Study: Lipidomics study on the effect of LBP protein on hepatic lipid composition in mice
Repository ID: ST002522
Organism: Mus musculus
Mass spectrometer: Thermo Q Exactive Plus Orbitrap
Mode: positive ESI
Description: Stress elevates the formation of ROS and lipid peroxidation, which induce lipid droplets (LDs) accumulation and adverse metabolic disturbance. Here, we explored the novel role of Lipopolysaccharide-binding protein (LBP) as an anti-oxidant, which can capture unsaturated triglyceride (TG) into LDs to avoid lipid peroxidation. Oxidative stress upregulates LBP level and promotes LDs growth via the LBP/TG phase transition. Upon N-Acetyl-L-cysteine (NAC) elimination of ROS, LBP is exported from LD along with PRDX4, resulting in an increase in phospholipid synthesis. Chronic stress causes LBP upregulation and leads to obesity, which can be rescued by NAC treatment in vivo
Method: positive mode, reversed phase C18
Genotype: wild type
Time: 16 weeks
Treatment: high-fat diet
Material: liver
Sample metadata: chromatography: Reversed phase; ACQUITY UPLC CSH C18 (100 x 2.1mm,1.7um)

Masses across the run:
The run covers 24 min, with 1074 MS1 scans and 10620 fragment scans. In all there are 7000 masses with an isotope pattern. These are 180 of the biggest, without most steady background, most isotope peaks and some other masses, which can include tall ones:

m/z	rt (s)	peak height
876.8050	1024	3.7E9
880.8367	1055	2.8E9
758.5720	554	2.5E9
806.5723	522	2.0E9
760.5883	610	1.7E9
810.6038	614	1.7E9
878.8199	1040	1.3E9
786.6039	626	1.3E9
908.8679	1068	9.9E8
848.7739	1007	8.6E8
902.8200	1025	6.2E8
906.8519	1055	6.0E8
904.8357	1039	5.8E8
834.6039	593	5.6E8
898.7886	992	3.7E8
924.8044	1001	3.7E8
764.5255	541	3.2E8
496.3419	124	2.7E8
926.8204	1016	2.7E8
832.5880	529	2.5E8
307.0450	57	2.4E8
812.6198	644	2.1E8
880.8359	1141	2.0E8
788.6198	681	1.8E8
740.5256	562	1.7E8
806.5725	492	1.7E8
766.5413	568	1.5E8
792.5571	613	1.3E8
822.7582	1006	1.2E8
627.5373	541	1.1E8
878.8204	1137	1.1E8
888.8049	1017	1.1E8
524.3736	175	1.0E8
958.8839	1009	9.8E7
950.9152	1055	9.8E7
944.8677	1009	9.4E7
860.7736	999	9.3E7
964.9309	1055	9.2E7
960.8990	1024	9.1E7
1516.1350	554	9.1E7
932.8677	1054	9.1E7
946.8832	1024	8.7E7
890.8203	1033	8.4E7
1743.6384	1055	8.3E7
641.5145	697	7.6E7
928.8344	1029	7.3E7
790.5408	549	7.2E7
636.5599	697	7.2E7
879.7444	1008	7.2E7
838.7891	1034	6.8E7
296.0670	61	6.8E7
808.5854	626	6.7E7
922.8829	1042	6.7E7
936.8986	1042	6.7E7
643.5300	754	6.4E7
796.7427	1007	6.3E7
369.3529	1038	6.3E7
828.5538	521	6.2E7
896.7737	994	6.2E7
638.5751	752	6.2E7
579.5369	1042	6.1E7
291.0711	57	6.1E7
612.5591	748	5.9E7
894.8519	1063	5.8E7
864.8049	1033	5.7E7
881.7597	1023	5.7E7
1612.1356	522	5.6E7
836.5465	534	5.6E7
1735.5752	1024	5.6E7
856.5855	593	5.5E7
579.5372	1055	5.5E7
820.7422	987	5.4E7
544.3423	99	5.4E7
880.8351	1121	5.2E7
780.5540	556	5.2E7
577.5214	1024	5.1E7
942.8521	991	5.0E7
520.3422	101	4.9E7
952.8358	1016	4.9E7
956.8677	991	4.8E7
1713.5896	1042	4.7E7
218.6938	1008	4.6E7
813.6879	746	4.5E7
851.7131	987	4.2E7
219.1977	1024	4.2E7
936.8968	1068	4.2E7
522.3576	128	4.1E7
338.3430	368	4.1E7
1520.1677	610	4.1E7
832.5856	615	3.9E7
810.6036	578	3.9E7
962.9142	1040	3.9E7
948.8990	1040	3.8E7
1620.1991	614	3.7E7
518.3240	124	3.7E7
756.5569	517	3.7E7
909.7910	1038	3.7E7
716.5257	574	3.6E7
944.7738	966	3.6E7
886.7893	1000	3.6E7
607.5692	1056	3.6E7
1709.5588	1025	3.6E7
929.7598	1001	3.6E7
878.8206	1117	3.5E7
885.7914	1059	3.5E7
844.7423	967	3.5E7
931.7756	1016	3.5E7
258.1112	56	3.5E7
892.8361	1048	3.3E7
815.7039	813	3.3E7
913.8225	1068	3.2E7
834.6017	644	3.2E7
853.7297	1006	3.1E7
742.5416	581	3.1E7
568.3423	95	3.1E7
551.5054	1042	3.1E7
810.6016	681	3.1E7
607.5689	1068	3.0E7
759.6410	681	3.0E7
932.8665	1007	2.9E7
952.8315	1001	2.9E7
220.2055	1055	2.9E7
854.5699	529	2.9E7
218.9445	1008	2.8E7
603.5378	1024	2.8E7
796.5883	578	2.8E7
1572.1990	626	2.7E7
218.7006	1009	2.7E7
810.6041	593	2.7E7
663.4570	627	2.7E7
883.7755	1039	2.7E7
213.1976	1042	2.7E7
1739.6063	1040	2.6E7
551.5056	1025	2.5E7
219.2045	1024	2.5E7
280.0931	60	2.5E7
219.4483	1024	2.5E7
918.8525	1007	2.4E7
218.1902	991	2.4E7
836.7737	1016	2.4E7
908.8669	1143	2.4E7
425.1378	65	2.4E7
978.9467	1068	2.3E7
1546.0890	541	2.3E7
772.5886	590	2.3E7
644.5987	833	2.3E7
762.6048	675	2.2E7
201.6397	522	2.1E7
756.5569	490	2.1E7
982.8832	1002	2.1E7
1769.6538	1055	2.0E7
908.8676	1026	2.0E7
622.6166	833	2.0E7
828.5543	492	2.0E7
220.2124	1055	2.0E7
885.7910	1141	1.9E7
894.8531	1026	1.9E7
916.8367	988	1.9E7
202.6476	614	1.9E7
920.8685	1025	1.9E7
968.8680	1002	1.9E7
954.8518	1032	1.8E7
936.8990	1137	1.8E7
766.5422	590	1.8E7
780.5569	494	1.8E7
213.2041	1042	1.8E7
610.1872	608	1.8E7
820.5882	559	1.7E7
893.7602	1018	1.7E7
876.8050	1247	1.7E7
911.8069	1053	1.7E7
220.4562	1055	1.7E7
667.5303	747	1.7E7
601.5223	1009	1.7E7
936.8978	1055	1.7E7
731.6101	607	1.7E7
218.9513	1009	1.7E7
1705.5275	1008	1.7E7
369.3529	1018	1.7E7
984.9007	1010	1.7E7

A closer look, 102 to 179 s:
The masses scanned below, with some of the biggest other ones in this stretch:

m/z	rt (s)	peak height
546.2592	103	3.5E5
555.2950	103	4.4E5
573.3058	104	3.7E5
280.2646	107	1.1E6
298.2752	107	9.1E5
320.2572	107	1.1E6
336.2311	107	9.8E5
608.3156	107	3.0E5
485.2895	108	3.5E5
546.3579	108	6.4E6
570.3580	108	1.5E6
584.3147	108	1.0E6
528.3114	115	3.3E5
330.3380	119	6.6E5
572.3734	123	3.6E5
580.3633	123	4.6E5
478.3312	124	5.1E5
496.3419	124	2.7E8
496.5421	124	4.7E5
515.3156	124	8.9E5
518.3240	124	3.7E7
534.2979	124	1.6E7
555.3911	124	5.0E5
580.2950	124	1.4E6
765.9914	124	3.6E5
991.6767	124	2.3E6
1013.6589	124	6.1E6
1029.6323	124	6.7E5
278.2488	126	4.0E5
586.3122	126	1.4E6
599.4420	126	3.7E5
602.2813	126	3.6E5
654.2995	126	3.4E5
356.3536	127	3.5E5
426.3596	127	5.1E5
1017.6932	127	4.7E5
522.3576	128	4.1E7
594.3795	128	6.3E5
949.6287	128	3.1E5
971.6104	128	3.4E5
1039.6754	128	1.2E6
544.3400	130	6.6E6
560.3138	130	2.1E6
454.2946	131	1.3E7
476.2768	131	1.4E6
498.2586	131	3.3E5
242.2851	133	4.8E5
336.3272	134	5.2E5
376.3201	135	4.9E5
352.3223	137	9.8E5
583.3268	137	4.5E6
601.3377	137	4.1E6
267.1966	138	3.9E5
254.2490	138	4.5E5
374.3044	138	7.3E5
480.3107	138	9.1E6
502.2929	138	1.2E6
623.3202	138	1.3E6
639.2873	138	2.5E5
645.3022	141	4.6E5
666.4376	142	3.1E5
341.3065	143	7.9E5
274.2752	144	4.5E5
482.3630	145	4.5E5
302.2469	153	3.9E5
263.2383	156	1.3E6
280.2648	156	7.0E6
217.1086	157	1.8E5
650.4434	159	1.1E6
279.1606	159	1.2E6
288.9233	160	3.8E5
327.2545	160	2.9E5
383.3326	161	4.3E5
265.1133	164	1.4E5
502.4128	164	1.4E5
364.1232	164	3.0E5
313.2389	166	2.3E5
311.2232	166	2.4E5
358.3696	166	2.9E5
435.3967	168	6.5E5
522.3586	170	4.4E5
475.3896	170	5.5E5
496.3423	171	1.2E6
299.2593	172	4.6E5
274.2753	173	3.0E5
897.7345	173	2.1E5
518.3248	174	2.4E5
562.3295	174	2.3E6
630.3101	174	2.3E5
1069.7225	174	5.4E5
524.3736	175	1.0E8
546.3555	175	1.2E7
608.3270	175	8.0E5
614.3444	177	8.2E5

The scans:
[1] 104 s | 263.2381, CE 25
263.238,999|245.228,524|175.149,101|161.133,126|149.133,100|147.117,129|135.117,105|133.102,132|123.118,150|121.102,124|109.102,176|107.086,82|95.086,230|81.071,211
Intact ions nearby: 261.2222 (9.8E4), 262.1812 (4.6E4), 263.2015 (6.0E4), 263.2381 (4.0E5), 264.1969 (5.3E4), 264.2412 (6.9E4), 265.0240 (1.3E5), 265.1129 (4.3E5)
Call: Composition C18H31O+; not identified further. Class: Fatty Acyls.
Annotated peaks:
- 263.238: C18H31O+ precursor
- 245.228: C18H29+ (H2O lost)
- 161.133: C12H17+
- 149.133: C11H17+
- 147.117: C11H15+
- 135.117: C10H15+
- 133.102: C10H13+
- 123.118: C9H15+
- 121.102: C9H13+
- 109.102: C8H13+
- 107.086: C8H11+
- 95.086: C7H11+
- 81.071: C6H9+

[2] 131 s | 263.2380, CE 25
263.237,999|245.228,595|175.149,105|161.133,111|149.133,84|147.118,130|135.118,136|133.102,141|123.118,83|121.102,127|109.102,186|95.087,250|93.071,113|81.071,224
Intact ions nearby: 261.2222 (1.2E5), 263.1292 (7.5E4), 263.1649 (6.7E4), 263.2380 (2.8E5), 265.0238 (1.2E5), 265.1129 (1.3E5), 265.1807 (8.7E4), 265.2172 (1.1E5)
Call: Mass differences fit H2O to 245.228. Tentative formulas, best first: C18H31O+, score 0.97. Under C18H31O+: assigned product ions: 245.228 C18H29+, 175.149 C13H19+, 161.133 C12H17+, 149.133 C11H17+, 147.118 C11H15+, 135.118 C10H15+, 133.102 C10H13+, 123.118 C9H15+, 121.102 C9H13+, 109.102 C8H13+, 95.087 C7H11+, 93.071 C7H9+, 81.071 C6H9+. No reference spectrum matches.

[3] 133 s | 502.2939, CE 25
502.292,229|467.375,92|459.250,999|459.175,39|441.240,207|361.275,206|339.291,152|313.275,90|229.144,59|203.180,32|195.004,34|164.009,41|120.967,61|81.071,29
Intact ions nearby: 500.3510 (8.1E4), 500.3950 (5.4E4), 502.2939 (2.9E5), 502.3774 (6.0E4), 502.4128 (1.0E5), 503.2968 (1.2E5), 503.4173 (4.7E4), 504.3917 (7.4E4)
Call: Composition C23H46NNaO7P+; not identified further.

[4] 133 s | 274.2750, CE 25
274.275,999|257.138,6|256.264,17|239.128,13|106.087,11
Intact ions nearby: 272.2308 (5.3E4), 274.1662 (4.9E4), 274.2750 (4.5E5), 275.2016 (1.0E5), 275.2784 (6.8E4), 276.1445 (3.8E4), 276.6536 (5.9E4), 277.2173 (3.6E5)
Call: Composition C16H36NO2+; not identified further.

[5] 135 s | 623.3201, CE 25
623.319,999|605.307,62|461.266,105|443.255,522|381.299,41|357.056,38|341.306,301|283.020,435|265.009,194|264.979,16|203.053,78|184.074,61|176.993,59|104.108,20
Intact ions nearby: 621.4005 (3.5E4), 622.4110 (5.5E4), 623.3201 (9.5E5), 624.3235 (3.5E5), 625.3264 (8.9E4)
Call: Composition C27H53NaO12P+; not identified further.

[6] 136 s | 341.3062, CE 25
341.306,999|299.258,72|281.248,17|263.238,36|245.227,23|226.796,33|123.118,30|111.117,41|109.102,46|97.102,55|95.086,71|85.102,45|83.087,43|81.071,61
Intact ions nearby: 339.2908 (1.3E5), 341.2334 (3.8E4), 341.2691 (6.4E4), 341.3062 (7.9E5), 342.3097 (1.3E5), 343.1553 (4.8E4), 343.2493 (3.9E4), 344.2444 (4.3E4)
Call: Composition C21H41O3+; not identified further. Class: Glycerolipids.
Annotated peaks:
- 341.306: C21H41O3+ precursor
- 123.118: C9H15+
- 111.117: C8H15+
- 109.102: C8H13+
- 97.102: C7H13+
- 95.086: C7H11+
- 85.102: C6H13+
- 83.087: C6H11+
- 81.071: C6H9+

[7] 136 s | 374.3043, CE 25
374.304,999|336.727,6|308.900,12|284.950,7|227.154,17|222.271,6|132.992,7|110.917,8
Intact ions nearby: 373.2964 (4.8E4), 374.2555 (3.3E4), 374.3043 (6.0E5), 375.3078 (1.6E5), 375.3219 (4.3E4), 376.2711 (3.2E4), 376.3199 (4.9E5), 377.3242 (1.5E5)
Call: Composition C22H41NNaO2+; not identified further. This ion alone may not settle the call.

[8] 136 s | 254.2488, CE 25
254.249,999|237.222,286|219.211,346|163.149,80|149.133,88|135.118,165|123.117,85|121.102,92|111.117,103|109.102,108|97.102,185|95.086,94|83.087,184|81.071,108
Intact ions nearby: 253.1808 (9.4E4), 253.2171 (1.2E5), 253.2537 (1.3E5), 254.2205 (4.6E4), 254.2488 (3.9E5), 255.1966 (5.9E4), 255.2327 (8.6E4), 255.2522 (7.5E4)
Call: Composition C16H32NO+; not identified further.
Annotated peaks:
- 254.249: C16H32NO+ precursor
- 135.118: C10H15+
- 123.117: C9H15+
- 121.102: C9H13+
- 111.117: C8H15+
- 109.102: C8H13+
- 97.102: C7H13+
- 95.086: C7H11+
- 83.087: C6H11+
- 81.071: C6H9+

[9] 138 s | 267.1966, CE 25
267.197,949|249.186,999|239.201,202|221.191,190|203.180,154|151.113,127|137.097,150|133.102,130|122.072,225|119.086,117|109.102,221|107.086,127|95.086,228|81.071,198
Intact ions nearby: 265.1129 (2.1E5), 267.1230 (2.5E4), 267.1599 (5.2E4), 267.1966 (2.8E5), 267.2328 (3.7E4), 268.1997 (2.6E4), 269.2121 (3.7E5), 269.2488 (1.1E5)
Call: Composition C16H27O3+; not identified further.
Annotated peaks:
- 267.197: C16H27O3+ precursor
- 203.180: C15H23+ (CH2O2 + H2O lost)
- 151.113: C10H15O+
- 137.097: C9H13O+
- 133.102: C10H13+
- 119.086: C9H11+
- 109.102: C8H13+
- 107.086: C8H11+
- 95.086: C7H11+
- 81.071: C6H9+

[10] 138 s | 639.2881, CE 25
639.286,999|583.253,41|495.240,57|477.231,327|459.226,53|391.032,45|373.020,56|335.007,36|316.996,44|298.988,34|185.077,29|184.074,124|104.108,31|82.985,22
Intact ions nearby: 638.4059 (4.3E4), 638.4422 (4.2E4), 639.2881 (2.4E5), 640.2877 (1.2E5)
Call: Mass differences fit C6H12O6 to 459.226. By mass alone: 104.108 C5H14NO+. No formula scored well. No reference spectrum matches.

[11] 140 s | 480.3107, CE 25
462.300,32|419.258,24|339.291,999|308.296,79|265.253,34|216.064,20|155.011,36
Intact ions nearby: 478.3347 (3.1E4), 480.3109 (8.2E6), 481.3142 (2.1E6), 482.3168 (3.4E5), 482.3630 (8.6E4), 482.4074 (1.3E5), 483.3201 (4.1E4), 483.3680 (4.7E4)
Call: Lipid: LPE 18:1 (C23H46NO7P, [M+H]+). Double-bond position and branching are not determined.

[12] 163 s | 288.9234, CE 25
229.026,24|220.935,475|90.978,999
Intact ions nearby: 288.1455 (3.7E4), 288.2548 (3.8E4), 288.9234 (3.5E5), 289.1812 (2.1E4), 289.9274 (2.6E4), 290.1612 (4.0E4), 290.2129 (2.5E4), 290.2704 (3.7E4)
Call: Likely inorganic or metal-containing ion.

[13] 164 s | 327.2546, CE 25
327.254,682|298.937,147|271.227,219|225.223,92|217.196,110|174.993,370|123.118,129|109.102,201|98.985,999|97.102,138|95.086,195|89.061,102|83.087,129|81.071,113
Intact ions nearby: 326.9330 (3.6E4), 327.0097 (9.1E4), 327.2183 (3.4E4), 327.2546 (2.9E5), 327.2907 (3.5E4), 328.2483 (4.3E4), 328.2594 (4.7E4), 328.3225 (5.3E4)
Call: Composition C19H35O4+; not identified further. This scan alone may not settle the call.

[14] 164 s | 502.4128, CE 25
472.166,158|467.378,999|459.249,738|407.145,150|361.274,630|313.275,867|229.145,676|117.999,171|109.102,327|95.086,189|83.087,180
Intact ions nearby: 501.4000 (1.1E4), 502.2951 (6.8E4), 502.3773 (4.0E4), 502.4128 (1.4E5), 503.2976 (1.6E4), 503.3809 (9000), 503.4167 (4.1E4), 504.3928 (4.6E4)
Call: Tentative composition C28H56NO6+.

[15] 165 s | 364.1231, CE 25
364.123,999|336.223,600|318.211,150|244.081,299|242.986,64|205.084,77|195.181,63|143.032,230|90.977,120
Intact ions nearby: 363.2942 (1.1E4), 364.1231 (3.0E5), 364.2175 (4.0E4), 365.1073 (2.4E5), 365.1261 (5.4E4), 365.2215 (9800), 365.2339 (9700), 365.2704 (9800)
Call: Composition C12H23NNaO10+; not identified further. This scan alone may not settle the call.

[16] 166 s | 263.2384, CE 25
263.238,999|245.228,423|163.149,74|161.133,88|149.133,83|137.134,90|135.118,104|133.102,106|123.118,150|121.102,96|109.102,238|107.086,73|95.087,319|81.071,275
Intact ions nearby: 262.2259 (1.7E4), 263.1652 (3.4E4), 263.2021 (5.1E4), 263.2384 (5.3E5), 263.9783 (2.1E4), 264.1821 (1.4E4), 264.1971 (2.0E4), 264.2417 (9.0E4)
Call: Composition C18H31O+; not identified further. Class: Fatty Acyls.
Annotated peaks:
- 263.238: C18H31O+ precursor
- 245.228: C18H29+ (H2O lost)
- 163.149: C12H19+
- 161.133: C12H17+
- 149.133: C11H17+
- 137.134: C10H17+
- 135.118: C10H15+
- 133.102: C10H13+
- 123.118: C9H15+
- 121.102: C9H13+
- 109.102: C8H13+
- 107.086: C8H11+
- 95.087: C7H11+
- 81.071: C6H9+

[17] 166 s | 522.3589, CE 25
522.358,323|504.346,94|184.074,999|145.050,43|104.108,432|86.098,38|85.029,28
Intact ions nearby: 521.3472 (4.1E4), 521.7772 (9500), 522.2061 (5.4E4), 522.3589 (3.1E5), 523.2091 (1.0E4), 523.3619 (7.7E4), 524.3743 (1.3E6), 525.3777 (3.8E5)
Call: Level 3: LPC 18:1 | C26H52NO7P | [M+H]+. The chain is known only by its carbons and double bonds.
Annotated peaks:
- 522.358: C26H53NO7P+ precursor
- 184.074: C5H15NO4P+
- 145.050: C6H9O4+
- 104.108: C5H14NO+

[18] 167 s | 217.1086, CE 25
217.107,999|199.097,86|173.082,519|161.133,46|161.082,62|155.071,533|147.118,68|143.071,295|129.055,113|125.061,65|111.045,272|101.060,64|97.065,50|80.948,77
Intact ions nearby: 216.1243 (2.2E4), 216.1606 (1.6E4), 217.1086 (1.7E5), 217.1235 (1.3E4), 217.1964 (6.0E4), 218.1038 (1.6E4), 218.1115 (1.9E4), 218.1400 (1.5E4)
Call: By mass alone: 147.118 C11H15+, 125.061 C7H9O2+, 111.045 C6H7O2+, 101.060 C5H9O2+, 97.065 C6H9O+. No formula scored well. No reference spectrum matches.

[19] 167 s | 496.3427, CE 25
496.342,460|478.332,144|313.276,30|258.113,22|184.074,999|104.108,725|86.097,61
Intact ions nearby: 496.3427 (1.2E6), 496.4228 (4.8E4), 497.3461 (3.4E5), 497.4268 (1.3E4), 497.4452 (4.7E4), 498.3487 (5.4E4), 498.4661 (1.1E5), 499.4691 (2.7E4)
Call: lysophosphatidylcholine; LPC 16:0; C24H50NO7P; [M+H]+.
Annotated peaks:
- 496.342: C24H51NO7P+ precursor
- 478.332: C24H49NO6P+ (H2O lost)
- 184.074: C5H15NO4P+
- 104.108: C5H14NO+
- 86.097: C5H12N+

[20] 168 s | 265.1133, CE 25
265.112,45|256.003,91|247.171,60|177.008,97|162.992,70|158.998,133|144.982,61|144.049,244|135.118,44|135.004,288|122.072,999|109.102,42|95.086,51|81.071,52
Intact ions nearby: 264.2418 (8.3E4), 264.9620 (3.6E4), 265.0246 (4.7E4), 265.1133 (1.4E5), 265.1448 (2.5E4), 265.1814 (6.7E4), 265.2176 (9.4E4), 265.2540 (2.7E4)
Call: Composition C12H17N4OS+; not identified further. Class: Diazines.
Annotated peaks:
- 265.112: C12H17N4OS+ precursor
- 144.049: C6H10NOS+
- 135.118: C10H15+
- 122.072: C6H8N3+
- 109.102: C8H13+
- 95.086: C7H11+
- 81.071: C6H9+

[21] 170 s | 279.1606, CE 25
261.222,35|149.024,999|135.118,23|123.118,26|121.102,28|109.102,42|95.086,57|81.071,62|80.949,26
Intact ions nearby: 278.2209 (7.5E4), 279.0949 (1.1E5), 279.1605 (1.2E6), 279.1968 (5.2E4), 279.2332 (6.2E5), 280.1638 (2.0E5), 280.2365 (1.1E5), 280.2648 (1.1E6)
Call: C16H23O4+; most likely C16H22O4 as [M+H]+. No structure assigned. Class: Benzene and substituted derivatives.
Annotated peaks:
- 149.024: C8H5O3+
- 109.102: C8H13+
- 95.086: C7H11+
- 81.071: C6H9+

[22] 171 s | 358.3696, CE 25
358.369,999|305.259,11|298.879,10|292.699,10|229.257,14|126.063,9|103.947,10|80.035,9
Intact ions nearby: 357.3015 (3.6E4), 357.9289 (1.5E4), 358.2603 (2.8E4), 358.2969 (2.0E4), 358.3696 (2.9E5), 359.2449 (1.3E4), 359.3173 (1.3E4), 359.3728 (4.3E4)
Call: Tentative composition C22H48NO2+.

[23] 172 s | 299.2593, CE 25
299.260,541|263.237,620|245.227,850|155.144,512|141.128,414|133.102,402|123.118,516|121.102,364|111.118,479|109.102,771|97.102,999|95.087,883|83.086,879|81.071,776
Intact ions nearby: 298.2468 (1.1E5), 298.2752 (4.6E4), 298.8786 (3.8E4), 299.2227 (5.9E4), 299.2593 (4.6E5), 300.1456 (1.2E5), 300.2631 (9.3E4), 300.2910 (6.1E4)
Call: Level 3: related to FA 18:2, with +H2O (+18.0106 Da). Ion formula C18H35O3+. Most simply water added: a hydrated form, or a less dehydrated ion of the same compound, position undetermined. Treat the relationship as a lead only.
Annotated peaks:
- 299.260: C18H35O3+ precursor
- 245.227: C18H29+ (3 H2O lost)
- 155.144: C10H19O+
- 141.128: C9H17O+
- 133.102: C10H13+
- 123.118: C9H15+
- 121.102: C9H13+
- 111.118: C8H15+
- 109.102: C8H13+
- 97.102: C7H13+
- 95.087: C7H11+
- 83.086: C6H11+
- 81.071: C6H9+

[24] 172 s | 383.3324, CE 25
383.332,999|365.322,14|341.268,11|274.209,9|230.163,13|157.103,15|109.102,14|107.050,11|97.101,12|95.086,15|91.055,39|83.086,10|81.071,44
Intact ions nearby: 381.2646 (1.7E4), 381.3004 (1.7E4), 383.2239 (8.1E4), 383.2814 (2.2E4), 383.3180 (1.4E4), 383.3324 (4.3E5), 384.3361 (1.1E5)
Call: Composition C27H43O+; not identified further.
Annotated peaks:
- 383.332: C27H43O+ precursor
- 365.322: C27H41+ (H2O lost)
- 157.103: C12H13+
- 109.102: C8H13+
- 107.050: C7H7O+
- 97.101: C7H13+
- 95.086: C7H11+
- 91.055: C7H7+
- 83.086: C6H11+
- 81.071: C6H9+

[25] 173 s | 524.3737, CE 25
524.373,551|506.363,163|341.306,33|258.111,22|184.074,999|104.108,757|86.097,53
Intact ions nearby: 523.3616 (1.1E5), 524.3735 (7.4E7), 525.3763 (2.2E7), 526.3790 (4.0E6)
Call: [M+H]+ of LPC 18:0, C26H54NO7P (rule-based lipid annotation).
Annotated peaks:
- 524.373: C26H55NO7P+ precursor
- 506.363: C26H53NO6P+ (H2O lost)
- 184.074: C5H15NO4P+
- 104.108: C5H14NO+
- 86.097: C5H12N+

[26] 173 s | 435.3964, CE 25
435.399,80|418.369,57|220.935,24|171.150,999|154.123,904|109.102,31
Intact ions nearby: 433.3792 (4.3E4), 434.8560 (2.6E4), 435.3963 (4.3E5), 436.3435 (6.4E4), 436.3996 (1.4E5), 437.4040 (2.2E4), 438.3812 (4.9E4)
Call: Composition C27H51N2O2+; not identified further.
Annotated peaks:
- 435.399: C27H51N2O2+ precursor
- 171.150: C9H19N2O+
- 154.123: C9H16NO+

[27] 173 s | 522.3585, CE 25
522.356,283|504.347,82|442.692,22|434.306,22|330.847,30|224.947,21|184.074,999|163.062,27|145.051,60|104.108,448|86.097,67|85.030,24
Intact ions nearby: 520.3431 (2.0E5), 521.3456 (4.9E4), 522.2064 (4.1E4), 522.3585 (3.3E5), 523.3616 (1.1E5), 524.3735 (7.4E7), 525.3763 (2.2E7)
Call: lysophosphatidylcholine; LPC 18:1; C26H52NO7P; [M+H]+.
Annotated peaks:
- 522.356: C26H53NO7P+ precursor
- 184.074: C5H15NO4P+
- 145.051: C6H9O4+
- 104.108: C5H14NO+
- 86.097: C5H12N+

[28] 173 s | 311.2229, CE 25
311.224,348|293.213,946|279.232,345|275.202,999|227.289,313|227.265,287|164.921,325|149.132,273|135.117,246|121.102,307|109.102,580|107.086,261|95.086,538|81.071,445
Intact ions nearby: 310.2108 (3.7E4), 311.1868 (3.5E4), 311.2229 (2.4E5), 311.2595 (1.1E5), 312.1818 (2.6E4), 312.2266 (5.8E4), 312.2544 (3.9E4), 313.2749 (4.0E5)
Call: Composition C18H31O4+; not identified further.
Annotated peaks:
- 311.224: C18H31O4+ precursor
- 293.213: C18H29O3+ (H2O lost)
- 275.202: C18H27O2+ (2 H2O lost)
- 135.117: C10H15+
- 121.102: C9H13+
- 109.102: C8H13+
- 107.086: C8H11+
- 95.086: C7H11+
- 81.071: C6H9+

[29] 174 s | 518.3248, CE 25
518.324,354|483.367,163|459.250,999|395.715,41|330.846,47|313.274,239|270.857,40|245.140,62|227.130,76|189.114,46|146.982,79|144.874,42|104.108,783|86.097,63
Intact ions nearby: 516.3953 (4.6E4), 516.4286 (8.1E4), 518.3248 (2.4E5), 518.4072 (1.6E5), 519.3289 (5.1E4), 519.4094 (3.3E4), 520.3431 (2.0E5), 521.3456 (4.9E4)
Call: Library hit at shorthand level: LPC 16:0 | C24H50NO7P | [M+Na]+.
Annotated peaks:
- 518.324: C24H50NNaO7P+ precursor
- 104.108: C5H14NO+
- 86.097: C5H12N+

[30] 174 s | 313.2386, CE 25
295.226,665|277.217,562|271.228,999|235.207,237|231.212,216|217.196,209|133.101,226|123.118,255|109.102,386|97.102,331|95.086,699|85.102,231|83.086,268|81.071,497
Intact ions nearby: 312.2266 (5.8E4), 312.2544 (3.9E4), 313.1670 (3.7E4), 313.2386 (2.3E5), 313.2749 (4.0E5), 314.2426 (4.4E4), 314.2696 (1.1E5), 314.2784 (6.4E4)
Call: Composition C18H33O4+; not identified further.
Annotated peaks:
- 271.228: C16H31O3+ (C2H2O lost)
- 235.207: C16H27O+ (C2H6O3 lost)
- 231.212: C17H27+
- 217.196: C16H25+
- 133.101: C10H13+
- 123.118: C9H15+
- 109.102: C8H13+
- 97.102: C7H13+
- 95.086: C7H11+
- 85.102: C6H13+
- 83.086: C6H11+
- 81.071: C6H9+

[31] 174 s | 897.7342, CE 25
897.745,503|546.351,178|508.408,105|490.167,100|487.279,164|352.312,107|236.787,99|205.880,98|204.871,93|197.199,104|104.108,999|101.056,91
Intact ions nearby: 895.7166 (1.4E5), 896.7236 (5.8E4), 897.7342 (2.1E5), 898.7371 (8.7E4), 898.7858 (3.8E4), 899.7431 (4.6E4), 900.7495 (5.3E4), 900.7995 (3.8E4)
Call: Composition C55H102KO6+; not identified further. This ion alone may not settle the call. Much of the strong signal is not assigned to this ion.

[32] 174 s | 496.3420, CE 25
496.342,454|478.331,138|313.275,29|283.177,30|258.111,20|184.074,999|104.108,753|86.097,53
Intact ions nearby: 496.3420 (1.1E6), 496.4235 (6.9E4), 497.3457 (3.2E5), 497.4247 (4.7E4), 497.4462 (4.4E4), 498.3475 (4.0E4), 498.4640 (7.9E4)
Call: LPC 16:0, C24H50NO7P, [M+H]+; lysophosphatidylcholine by its class-specific fragments. Branching and the place of the chain on the backbone are not determined.
Annotated peaks:
- 496.342: C24H51NO7P+ precursor
- 184.074: C5H15NO4P+
- 104.108: C5H14NO+
- 86.097: C5H12N+

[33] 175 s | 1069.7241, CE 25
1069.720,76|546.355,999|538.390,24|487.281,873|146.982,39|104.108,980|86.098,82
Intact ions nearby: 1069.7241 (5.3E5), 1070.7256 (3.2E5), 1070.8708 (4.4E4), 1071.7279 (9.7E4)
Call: Comes out with scan 25, and together they fit one molecule, C26H54NO7P, as [M+H]+ there and [2M+Na]+ here. The ion is then C52H108N2NaO14P2+.
Annotated peaks:
- 1069.720: C52H108N2NaO14P2+ precursor
- 104.108: C5H14NO+
- 86.098: C5H12N+

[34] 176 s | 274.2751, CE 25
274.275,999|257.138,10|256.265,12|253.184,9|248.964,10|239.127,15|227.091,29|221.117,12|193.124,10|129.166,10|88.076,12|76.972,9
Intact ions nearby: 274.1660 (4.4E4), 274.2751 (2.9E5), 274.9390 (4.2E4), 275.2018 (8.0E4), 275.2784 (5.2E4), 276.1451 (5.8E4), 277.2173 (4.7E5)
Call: Tentative composition C16H36NO2+.

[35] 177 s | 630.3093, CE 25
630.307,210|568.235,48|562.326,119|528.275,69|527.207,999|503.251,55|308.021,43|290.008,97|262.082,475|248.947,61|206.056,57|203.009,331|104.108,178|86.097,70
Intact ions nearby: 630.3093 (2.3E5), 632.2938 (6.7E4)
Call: By mass alone: 104.108 C5H14NO+, 86.097 C5H12N+. Often a marker: 104.108 (choline); isomers are possible. No formula scored well. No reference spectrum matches.

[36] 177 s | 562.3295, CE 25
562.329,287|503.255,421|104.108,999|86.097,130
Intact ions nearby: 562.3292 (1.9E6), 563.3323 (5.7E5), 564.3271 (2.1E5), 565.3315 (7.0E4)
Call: Elutes with scan 25, and the two masses fit one molecule, C26H54NO7P, as [M+H]+ there and [M+K]+ here. Tentatively the lipid LPC 18:0 (C26H54NO7P, [M+K]+).
Annotated peaks:
- 562.329: C26H54KNO7P+ precursor
- 104.108: C5H14NO+
- 86.097: C5H12N+

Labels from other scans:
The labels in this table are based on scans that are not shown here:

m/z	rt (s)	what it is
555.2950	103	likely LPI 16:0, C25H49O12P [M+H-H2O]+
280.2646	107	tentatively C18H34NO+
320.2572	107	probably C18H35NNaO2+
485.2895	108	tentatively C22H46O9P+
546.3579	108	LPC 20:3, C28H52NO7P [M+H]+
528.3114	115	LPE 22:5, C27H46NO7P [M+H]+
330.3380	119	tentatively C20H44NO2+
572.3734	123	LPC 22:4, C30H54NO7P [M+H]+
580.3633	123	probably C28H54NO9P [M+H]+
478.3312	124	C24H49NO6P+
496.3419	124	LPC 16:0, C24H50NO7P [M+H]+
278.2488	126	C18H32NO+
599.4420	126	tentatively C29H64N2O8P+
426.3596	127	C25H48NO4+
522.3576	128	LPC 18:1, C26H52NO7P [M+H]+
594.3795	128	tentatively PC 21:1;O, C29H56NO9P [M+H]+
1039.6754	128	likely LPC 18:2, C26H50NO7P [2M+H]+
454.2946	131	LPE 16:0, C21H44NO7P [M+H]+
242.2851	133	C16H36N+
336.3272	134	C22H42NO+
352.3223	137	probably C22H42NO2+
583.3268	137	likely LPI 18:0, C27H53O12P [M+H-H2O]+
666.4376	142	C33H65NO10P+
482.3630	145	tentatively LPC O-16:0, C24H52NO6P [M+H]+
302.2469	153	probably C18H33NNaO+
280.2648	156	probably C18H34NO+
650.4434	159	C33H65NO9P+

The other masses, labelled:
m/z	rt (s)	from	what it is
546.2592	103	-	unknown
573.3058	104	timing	probably [M+H]+ of the molecule that gives 555.2950 (likely LPI 16:0)
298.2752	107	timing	probably [M+H]+ of the molecule that gives 320.2572 (C18H35NO2)
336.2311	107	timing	probably [M+K]+ of the molecule that gives 320.2572 (C18H35NO2)
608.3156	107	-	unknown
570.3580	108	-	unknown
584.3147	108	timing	probably [M+K]+ of the molecule that gives 546.3579 (LPC 20:3)
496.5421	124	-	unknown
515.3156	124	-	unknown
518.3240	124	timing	probably [M+Na]+ of the molecule that gives 496.3419 (LPC 16:0)
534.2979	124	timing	probably [M+K]+ of the molecule that gives 496.3419 (LPC 16:0)
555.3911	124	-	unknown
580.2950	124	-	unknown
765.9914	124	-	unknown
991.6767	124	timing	probably [2M+H]+ of the molecule that gives 496.3419 (LPC 16:0)
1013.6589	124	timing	probably [2M+Na]+ of the molecule that gives 496.3419 (LPC 16:0)
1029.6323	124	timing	probably [2M+K]+ of the molecule that gives 496.3419 (LPC 16:0)
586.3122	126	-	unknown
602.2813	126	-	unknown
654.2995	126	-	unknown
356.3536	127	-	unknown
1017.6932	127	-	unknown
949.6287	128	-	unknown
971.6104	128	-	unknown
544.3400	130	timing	probably [M+Na]+ of the molecule that gives 522.3576 (LPC 18:1)
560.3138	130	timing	probably [M+K]+ of the molecule that gives 522.3576 (LPC 18:1)
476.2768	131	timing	probably [M+Na]+ of the molecule that gives 454.2946 (LPE 16:0)
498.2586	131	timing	probably [M+2Na-H]+ of the molecule that gives 454.2946 (LPE 16:0)
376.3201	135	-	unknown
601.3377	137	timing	probably [M+H]+ of the molecule that gives 623.3202 (C27H53O12P)
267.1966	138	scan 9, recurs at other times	C16H27O3+ (perhaps background, or a peak's tail)
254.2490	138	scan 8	C16H32NO+
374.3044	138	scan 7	probably C22H41NNaO2+
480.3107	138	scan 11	LPE 18:1, C23H46NO7P [M+H]+
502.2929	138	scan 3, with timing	probably [M+Na]+ of the molecule that gives 480.3107 (LPE 18:1)
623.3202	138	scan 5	probably C27H53NaO12P+, which with 601.3377 and 645.3022 fits [M+Na]+ of C27H53O12P
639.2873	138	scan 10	unknown
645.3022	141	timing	probably [M+2Na-H]+ of the molecule that gives 623.3202 (C27H53O12P)
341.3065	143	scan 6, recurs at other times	C21H41O3+ (perhaps background, or a peak's tail)
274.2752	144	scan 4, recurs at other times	probably C16H36NO2+ (perhaps background, or a peak's tail)
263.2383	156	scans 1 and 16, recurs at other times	C18H31O+ (perhaps background, or a peak's tail)
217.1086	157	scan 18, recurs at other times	unknown (perhaps background, or a peak's tail)
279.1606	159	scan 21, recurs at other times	probably C16H22O4 [M+H]+ (perhaps background, or a peak's tail)
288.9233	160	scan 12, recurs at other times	probably an inorganic or metal-containing ion (perhaps background, or a peak's tail)
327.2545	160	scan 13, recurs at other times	probably C19H35O4+ (perhaps background, or a peak's tail)
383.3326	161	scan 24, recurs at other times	C27H43O+ (perhaps background, or a peak's tail)
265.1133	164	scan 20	C12H17N4OS+
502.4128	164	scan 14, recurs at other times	tentatively C28H56NO6+ (perhaps background, or a peak's tail)
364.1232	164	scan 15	probably C12H23NNaO10+
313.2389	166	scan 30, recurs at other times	C18H33O4+ (perhaps background, or a peak's tail)
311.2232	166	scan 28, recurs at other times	C18H31O4+ (perhaps background, or a peak's tail)
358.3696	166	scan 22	tentatively C22H48NO2+
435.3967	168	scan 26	C27H51N2O2+
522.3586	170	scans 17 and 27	LPC 18:1, C26H52NO7P [M+H]+
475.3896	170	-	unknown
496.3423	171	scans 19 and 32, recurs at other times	LPC 16:0, C24H50NO7P [M+H]+ (perhaps background, or a peak's tail)
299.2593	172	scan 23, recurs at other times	C18H35O3+ (perhaps background, or a peak's tail)
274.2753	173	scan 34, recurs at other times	tentatively C16H36NO2+ (perhaps background, or a peak's tail)
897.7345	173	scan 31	probably C55H102KO6+ (the spectrum may be mixed)
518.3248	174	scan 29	putatively LPC 16:0, C24H50NO7P [M+Na]+
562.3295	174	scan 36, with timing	probably [M+K]+ of the molecule that gives 524.3736 (LPC 18:0)
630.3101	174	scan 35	unknown
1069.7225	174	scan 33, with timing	probably [2M+Na]+ of the molecule that gives 524.3736 (LPC 18:0)
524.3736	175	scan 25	LPC 18:0, C26H54NO7P [M+H]+
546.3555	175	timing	probably [M+Na]+ of the molecule that gives 524.3736 (LPC 18:0)
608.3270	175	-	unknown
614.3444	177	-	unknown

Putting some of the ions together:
- At 103 s, 2 masses probably come from one molecule, likely LPI 16:0 (C25H49O12P): 555.2950 [M+H-H2O]+ and 573.3058 [M+H]+.
- At 107 s, 3 masses probably come from one molecule, C18H35NO2: 320.2572 [M+Na]+, 298.2752 [M+H]+ and 336.2311 [M+K]+.
- At 108 s, 2 masses probably come from one molecule, LPC 20:3 (C28H52NO7P): 546.3579 [M+H]+ and 584.3147 [M+K]+.
- At 124 s, 6 masses probably come from one molecule, LPC 16:0 (C24H50NO7P): 496.3419 [M+H]+, 518.3240 [M+Na]+, 534.2979 [M+K]+, 991.6767 [2M+H]+, 1013.6589 [2M+Na]+ and 1029.6323 [2M+K]+.
- At 128 s, 3 masses probably come from one molecule, LPC 18:1 (C26H52NO7P): 522.3576 [M+H]+, 544.3400 [M+Na]+ and 560.3138 [M+K]+.
- At 131 s, 3 masses probably come from one molecule, LPE 16:0 (C21H44NO7P): 454.2946 [M+H]+, 476.2768 [M+Na]+ and 498.2586 [M+2Na-H]+.
- At 138 s, 2 masses probably come from one molecule, LPE 18:1 (C23H46NO7P): 480.3107 [M+H]+ and 502.2929 [M+Na]+.
- At 138 s, 3 masses probably come from one molecule, C27H53O12P: 623.3202 [M+Na]+, 601.3377 [M+H]+ and 645.3022 [M+2Na-H]+.
- At 175 s, 4 masses probably come from one molecule, LPC 18:0 (C26H54NO7P): 524.3736 [M+H]+, 546.3555 [M+Na]+, 562.3295 [M+K]+ and 1069.7225 [2M+Na]+.